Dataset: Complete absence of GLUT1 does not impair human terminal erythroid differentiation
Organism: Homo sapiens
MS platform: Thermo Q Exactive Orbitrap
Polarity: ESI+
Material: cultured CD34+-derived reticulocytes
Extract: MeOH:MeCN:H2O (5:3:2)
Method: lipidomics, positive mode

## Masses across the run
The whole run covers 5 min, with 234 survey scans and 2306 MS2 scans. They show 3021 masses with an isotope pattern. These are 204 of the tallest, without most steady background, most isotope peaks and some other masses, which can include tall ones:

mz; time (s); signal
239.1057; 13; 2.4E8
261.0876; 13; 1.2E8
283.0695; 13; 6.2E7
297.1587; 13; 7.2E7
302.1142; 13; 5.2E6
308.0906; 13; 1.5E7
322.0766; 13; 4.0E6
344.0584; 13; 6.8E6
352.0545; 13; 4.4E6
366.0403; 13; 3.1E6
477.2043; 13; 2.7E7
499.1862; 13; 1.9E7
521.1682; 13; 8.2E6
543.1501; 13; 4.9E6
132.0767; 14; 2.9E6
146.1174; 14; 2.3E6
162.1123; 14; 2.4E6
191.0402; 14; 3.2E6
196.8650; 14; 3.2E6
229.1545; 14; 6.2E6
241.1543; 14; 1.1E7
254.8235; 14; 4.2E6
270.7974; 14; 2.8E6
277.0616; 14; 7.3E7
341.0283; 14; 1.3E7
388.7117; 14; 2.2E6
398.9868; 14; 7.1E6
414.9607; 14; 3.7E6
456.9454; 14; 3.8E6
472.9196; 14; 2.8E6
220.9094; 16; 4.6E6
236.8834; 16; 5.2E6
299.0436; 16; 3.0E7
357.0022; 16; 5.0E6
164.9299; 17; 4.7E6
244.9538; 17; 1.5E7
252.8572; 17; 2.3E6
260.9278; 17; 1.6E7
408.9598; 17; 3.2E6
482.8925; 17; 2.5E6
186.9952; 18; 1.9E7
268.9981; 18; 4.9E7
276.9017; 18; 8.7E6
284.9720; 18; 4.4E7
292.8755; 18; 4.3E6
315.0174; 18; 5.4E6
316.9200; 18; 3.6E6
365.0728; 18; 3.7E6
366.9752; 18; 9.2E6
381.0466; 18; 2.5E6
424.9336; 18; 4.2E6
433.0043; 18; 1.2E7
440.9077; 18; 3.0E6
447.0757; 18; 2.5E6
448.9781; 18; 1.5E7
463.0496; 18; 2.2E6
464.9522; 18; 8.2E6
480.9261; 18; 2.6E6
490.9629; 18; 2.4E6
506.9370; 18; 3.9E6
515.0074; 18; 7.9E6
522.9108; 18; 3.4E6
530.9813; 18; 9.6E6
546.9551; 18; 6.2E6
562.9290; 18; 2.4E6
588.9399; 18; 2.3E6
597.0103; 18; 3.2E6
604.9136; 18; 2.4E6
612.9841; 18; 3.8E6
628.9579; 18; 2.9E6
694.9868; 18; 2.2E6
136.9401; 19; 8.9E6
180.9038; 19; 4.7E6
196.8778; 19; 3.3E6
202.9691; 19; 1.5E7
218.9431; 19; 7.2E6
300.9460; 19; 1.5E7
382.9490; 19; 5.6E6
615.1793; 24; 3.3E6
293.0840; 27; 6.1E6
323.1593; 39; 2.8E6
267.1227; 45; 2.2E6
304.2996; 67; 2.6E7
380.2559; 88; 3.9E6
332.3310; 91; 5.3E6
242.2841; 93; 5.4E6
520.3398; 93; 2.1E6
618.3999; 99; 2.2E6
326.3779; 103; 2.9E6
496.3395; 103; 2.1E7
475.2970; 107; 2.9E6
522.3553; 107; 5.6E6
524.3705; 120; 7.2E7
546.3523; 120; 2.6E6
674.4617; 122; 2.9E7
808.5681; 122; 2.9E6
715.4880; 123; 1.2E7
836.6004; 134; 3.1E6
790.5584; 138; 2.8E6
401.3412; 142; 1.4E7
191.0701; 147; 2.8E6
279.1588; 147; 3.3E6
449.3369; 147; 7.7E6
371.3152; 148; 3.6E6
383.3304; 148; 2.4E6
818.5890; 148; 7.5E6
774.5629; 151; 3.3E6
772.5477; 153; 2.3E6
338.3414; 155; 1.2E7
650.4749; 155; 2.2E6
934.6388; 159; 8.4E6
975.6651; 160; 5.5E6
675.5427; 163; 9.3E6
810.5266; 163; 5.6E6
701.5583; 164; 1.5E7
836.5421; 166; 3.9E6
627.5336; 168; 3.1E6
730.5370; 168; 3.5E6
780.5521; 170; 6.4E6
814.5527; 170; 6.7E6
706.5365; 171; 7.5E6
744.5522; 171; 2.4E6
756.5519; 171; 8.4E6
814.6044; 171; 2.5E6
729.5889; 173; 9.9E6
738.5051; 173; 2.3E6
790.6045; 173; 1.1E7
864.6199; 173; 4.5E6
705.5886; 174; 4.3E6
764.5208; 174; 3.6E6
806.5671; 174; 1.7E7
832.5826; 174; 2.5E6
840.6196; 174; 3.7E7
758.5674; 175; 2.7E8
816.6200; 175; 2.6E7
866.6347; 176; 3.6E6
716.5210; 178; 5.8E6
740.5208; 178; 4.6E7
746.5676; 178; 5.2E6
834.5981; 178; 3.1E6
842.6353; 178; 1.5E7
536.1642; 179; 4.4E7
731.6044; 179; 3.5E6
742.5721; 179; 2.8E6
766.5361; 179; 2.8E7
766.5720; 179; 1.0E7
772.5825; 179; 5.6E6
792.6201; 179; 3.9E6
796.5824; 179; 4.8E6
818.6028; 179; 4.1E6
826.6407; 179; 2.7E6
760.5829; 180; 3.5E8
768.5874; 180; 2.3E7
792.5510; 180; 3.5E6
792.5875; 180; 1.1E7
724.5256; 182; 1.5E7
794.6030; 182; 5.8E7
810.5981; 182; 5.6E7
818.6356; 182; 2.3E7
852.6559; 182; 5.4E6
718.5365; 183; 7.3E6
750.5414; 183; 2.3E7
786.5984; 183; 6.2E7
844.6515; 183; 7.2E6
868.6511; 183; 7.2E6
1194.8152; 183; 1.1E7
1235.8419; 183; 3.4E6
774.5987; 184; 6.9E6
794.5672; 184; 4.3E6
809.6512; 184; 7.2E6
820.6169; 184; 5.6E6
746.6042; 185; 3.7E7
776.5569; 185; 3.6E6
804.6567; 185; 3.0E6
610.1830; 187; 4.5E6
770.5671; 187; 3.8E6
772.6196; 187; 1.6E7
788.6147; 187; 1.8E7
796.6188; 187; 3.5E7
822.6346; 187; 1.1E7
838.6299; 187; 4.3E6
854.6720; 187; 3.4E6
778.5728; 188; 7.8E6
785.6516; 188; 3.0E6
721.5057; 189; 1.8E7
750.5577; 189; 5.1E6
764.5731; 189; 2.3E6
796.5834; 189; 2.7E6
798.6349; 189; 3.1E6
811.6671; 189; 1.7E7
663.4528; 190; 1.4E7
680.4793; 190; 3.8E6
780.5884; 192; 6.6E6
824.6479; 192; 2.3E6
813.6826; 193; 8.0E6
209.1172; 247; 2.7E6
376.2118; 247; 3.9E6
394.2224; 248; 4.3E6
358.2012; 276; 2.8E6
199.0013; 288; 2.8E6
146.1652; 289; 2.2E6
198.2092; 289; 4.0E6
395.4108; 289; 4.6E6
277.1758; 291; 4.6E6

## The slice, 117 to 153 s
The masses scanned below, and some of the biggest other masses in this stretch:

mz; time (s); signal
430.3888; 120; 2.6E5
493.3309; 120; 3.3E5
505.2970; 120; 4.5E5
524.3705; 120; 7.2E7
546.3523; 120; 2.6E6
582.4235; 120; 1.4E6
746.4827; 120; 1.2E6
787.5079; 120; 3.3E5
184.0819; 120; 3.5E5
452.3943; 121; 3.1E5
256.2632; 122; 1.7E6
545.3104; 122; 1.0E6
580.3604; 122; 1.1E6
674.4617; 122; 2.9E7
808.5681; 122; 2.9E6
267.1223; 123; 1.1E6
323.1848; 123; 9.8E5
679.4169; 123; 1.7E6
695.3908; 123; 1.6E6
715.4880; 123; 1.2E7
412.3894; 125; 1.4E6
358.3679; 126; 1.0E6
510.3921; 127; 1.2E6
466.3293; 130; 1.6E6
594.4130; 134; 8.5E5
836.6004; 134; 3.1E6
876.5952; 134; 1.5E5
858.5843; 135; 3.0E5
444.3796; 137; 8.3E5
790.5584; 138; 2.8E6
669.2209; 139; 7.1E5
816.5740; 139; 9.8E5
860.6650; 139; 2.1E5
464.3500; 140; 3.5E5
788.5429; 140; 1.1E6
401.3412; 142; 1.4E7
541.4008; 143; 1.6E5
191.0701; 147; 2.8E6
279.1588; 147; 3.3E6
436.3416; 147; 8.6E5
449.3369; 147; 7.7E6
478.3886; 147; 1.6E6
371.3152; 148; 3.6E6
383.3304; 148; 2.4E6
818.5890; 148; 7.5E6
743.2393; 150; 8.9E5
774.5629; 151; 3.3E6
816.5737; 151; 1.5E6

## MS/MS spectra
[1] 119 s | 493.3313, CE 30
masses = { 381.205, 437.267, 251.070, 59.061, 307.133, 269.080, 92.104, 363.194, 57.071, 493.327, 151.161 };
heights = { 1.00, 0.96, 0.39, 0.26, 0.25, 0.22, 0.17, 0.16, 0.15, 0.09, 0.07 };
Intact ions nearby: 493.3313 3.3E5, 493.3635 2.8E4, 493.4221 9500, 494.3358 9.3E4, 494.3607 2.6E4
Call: Low-mass fragments fit 59.061 C2H7N2+, 57.071 C4H9+. Formula candidates: C26H46N4O3P+ 0.38. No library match.

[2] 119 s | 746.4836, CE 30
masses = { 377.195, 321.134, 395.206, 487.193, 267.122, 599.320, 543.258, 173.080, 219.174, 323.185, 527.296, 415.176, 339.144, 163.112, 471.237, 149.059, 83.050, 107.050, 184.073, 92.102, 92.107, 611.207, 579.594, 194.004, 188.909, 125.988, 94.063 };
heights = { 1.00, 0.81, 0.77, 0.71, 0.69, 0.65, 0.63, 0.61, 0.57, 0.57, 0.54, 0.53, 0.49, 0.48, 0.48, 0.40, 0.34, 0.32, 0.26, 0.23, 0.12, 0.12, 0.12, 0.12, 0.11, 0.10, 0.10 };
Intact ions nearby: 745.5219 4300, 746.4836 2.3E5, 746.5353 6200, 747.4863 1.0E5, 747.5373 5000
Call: Likely formula C42H64O10 ([M+NH4]+, ion C42H68NO10+).

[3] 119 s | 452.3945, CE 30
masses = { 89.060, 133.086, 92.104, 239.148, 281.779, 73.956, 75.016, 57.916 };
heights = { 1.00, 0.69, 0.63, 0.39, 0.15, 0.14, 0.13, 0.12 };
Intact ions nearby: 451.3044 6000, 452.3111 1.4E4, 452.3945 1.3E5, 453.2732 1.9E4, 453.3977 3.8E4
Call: Likely formula C24H50O6 ([M+NH4]+, ion C24H54NO6+). Estimated probability 0.90. Class: Organooxygen compounds. This scan alone may not settle the call.
Candidates for C24H50O6 [M+NH4]+, with the chance of each:
  CCCCCCCCCCCCCCOCCOCCOCCOCCOCCO, p=0.49
  none of these, p=0.51

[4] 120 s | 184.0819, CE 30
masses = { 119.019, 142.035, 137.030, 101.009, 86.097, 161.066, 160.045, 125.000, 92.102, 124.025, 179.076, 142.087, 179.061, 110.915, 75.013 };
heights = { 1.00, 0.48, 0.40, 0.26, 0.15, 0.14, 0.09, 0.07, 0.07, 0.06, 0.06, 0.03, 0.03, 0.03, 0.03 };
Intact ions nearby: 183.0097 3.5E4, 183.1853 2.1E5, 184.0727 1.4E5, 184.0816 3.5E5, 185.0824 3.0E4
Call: Likely magnesium adduct ion: MgC7H14NO3+. Estimated probability 0.67.

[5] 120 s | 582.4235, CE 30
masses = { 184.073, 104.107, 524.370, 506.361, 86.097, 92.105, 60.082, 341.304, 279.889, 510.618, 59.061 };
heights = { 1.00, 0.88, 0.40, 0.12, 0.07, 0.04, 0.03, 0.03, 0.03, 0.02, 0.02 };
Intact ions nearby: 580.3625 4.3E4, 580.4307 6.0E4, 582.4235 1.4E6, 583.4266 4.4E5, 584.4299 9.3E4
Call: Low-mass fragments fit 104.107 C5H14NO+, 86.097 C5H12N+. Formula: undetermined. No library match.

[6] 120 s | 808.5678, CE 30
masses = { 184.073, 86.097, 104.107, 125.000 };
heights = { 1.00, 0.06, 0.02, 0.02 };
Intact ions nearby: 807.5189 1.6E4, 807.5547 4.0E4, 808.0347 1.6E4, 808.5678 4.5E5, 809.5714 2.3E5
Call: Likely formula C42H82NO11P ([M+H]+, ion C42H83NO11P+). Estimated probability 0.88. Class: Glycerophospholipids.
Fragment ions:
  m/z 86.097 C5H12N+
  m/z 184.073 C5H15NO4P+

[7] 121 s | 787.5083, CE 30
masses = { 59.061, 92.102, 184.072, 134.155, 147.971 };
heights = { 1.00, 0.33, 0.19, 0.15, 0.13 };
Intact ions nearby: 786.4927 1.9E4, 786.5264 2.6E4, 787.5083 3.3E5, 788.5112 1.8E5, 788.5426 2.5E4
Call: Ion formula probably C44H71N2O10+. This ion alone may not settle the call. Estimated probability 0.55.
Fragment ions:
  m/z 59.061 C2H7N2+

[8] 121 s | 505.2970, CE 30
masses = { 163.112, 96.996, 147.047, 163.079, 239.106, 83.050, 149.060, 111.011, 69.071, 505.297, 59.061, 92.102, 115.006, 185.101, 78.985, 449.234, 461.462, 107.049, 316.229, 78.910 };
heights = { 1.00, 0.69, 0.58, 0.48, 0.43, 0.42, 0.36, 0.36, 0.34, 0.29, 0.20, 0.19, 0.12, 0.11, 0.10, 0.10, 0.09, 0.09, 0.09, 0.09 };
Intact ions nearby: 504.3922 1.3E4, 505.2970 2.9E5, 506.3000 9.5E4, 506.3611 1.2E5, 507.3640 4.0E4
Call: Low-mass fragments fit 107.049 C7H7O+, 83.050 C5H7O+, 69.071 C5H9+, 59.061 C2H7N2+. Formula: undetermined. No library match.

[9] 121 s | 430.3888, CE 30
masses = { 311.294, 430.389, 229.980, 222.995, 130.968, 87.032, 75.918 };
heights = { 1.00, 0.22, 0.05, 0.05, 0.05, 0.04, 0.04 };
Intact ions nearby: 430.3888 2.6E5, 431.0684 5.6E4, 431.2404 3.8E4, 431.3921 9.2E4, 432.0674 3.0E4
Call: Ion formula probably C25H52NO4+. This scan alone may not settle the call. Estimated probability 0.80.
Fragment ions:
  m/z 311.294 C20H39O2+
  m/z 430.389 C25H52NO4+ precursor

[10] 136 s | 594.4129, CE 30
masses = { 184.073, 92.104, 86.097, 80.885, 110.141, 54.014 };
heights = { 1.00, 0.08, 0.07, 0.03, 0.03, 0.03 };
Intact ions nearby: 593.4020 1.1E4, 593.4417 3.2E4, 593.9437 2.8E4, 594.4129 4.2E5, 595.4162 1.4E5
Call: Likely the lipid PC 22:0 (C30H60NO8P, [M+H]+). Estimated probability 0.71.
Fragment ions:
  m/z 86.097 C5H12N+
  m/z 184.073 C5H15NO4P+

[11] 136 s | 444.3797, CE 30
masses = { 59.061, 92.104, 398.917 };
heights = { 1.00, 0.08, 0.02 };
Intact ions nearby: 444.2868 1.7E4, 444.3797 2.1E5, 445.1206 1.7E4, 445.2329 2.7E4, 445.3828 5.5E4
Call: Low-mass fragments fit 59.061 C2H7N2+. Formula candidates: C24H50N3O4+ 0.53. The first would be C24H49N3O4 as [M+H]+. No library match.

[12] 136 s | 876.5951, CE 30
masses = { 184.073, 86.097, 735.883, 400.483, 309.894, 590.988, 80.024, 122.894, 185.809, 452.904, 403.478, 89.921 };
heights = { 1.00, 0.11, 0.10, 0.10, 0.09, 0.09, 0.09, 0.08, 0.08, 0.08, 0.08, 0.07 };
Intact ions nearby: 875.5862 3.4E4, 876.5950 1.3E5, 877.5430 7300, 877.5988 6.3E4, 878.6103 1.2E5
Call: Ion formula probably C46H87NO12P+. Estimated probability 0.61.
Fragment ions:
  m/z 86.097 C5H12N+
  m/z 184.073 C5H15NO4P+

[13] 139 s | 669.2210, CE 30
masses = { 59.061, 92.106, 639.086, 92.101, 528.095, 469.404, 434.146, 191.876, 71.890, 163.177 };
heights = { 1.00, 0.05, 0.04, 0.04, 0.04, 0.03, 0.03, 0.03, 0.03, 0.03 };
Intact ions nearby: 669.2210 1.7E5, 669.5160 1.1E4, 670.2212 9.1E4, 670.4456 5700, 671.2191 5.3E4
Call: Low-mass fragments fit 59.061 C2H7N2+. Formula candidates: C34H38ClN2O10+ 0.10. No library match.

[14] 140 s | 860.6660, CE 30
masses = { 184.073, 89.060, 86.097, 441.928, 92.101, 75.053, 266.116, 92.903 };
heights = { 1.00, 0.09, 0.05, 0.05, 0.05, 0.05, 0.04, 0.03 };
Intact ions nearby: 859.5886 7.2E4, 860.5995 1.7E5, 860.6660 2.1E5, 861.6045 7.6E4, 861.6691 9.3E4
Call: Low-mass fragments fit 89.060 C4H9O2+, 86.097 C5H12N+. Formula: undetermined. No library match. The spectrum may be mixed.

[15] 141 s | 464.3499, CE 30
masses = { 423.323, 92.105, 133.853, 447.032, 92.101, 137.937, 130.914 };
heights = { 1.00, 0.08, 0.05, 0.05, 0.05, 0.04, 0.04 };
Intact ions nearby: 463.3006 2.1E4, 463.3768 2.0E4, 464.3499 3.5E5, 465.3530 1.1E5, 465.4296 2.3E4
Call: Formula candidates: C24H51NO5P+ 0.30. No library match.

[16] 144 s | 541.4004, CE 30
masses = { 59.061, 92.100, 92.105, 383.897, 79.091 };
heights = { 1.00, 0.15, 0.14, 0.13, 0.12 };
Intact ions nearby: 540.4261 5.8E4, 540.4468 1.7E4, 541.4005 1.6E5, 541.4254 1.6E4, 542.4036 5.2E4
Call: Ion formula probably C26H58N2O7P+. This ion alone may not settle the call. Estimated probability 0.56.
Fragment ions:
  m/z 59.061 C2H7N2+

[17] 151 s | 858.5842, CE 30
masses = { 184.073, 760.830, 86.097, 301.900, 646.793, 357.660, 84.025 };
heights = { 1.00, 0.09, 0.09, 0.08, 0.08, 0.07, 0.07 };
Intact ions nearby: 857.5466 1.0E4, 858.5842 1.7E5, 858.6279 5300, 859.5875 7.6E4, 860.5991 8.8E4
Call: Tentatively CCCCCC=CCC(O)C(O)CCCCCCCC(=O)OCC(COP(=O)([O-])OCC[N+](C)(C)C)OC(=O)CCCCCCCCCCc1oc(CCC)c(C)c1C or a related isomer (C46H84NO11P, [M+H]+). Estimated probability 0.51.
Fragment ions:
  m/z 86.097 C5H12N+
  m/z 184.073 C5H15NO4P+

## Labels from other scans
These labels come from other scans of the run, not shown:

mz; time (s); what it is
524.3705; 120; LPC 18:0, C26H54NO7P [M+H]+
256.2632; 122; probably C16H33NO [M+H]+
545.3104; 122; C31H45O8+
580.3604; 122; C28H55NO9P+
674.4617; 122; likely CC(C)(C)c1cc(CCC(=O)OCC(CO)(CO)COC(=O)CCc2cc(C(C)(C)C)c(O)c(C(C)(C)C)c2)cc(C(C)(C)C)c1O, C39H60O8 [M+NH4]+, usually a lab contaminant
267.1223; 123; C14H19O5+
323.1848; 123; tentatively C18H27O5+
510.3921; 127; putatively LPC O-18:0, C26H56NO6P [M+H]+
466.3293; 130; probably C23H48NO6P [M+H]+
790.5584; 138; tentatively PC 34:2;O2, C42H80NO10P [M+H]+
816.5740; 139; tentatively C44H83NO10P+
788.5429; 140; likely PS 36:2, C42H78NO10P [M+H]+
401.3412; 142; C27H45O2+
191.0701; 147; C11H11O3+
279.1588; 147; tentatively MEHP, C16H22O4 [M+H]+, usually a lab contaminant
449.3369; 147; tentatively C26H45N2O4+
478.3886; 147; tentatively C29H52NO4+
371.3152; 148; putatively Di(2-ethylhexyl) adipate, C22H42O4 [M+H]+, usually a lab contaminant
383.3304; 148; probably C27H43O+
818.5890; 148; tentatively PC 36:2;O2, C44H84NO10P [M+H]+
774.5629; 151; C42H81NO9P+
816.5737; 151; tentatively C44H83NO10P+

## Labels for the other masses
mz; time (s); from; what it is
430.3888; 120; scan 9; tentatively C25H52NO4+
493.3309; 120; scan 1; no label
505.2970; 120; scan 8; no label
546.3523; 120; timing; probably [M+Na]+ of the molecule that gives 524.3705 (LPC 18:0)
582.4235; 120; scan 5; no label
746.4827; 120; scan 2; probably C42H64O10 [M+NH4]+
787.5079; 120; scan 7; tentatively C44H71N2O10+
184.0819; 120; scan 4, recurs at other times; probably a magnesium adduct ion (perhaps background, or a peak's tail)
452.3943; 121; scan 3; probably C24H50O6 [M+NH4]+
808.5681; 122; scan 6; probably C42H82NO11P [M+H]+
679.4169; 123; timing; probably [M+Na]+ of the molecule that gives 674.4617 (C39H60O8), usually a lab contaminant
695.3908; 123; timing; probably [M+K]+ of the molecule that gives 674.4617 (C39H60O8), usually a lab contaminant
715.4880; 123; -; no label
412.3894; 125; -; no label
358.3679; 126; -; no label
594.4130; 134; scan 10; likely PC 22:0, C30H60NO8P [M+H]+
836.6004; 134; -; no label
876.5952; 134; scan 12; tentatively C46H87NO12P+
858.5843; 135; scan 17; tentatively CCCCCC=CCC(O)C(O)CCCCCCCC(=O)OCC(COP(=O)([O-])OCC[N+](C)(C)C)OC(=O)CCCCCCCCCCc1oc(CCC)c(C)c1C or an isomer, C46H84NO11P [M+H]+
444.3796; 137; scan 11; no label
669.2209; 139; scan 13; no label
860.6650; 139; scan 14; no label
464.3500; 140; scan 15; no label
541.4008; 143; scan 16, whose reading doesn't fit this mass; no label
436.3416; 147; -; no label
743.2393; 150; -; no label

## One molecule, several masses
- At 120 s, 2 masses probably come from one molecule, LPC 18:0 (C26H54NO7P): 524.3705 [M+H]+ and 546.3523 [M+Na]+.
- At 122 s, 3 masses probably come from one molecule, likely CC(C)(C)c1cc(CCC(=O)OCC(CO)(CO)COC(=O)CCc2cc(C(C)(C)C)c(O)c(C(C)(C)C)c2)cc(C(C)(C)C)c1O (C39H60O8), usually a lab contaminant: 674.4617 [M+NH4]+, 679.4169 [M+Na]+ and 695.3908 [M+K]+.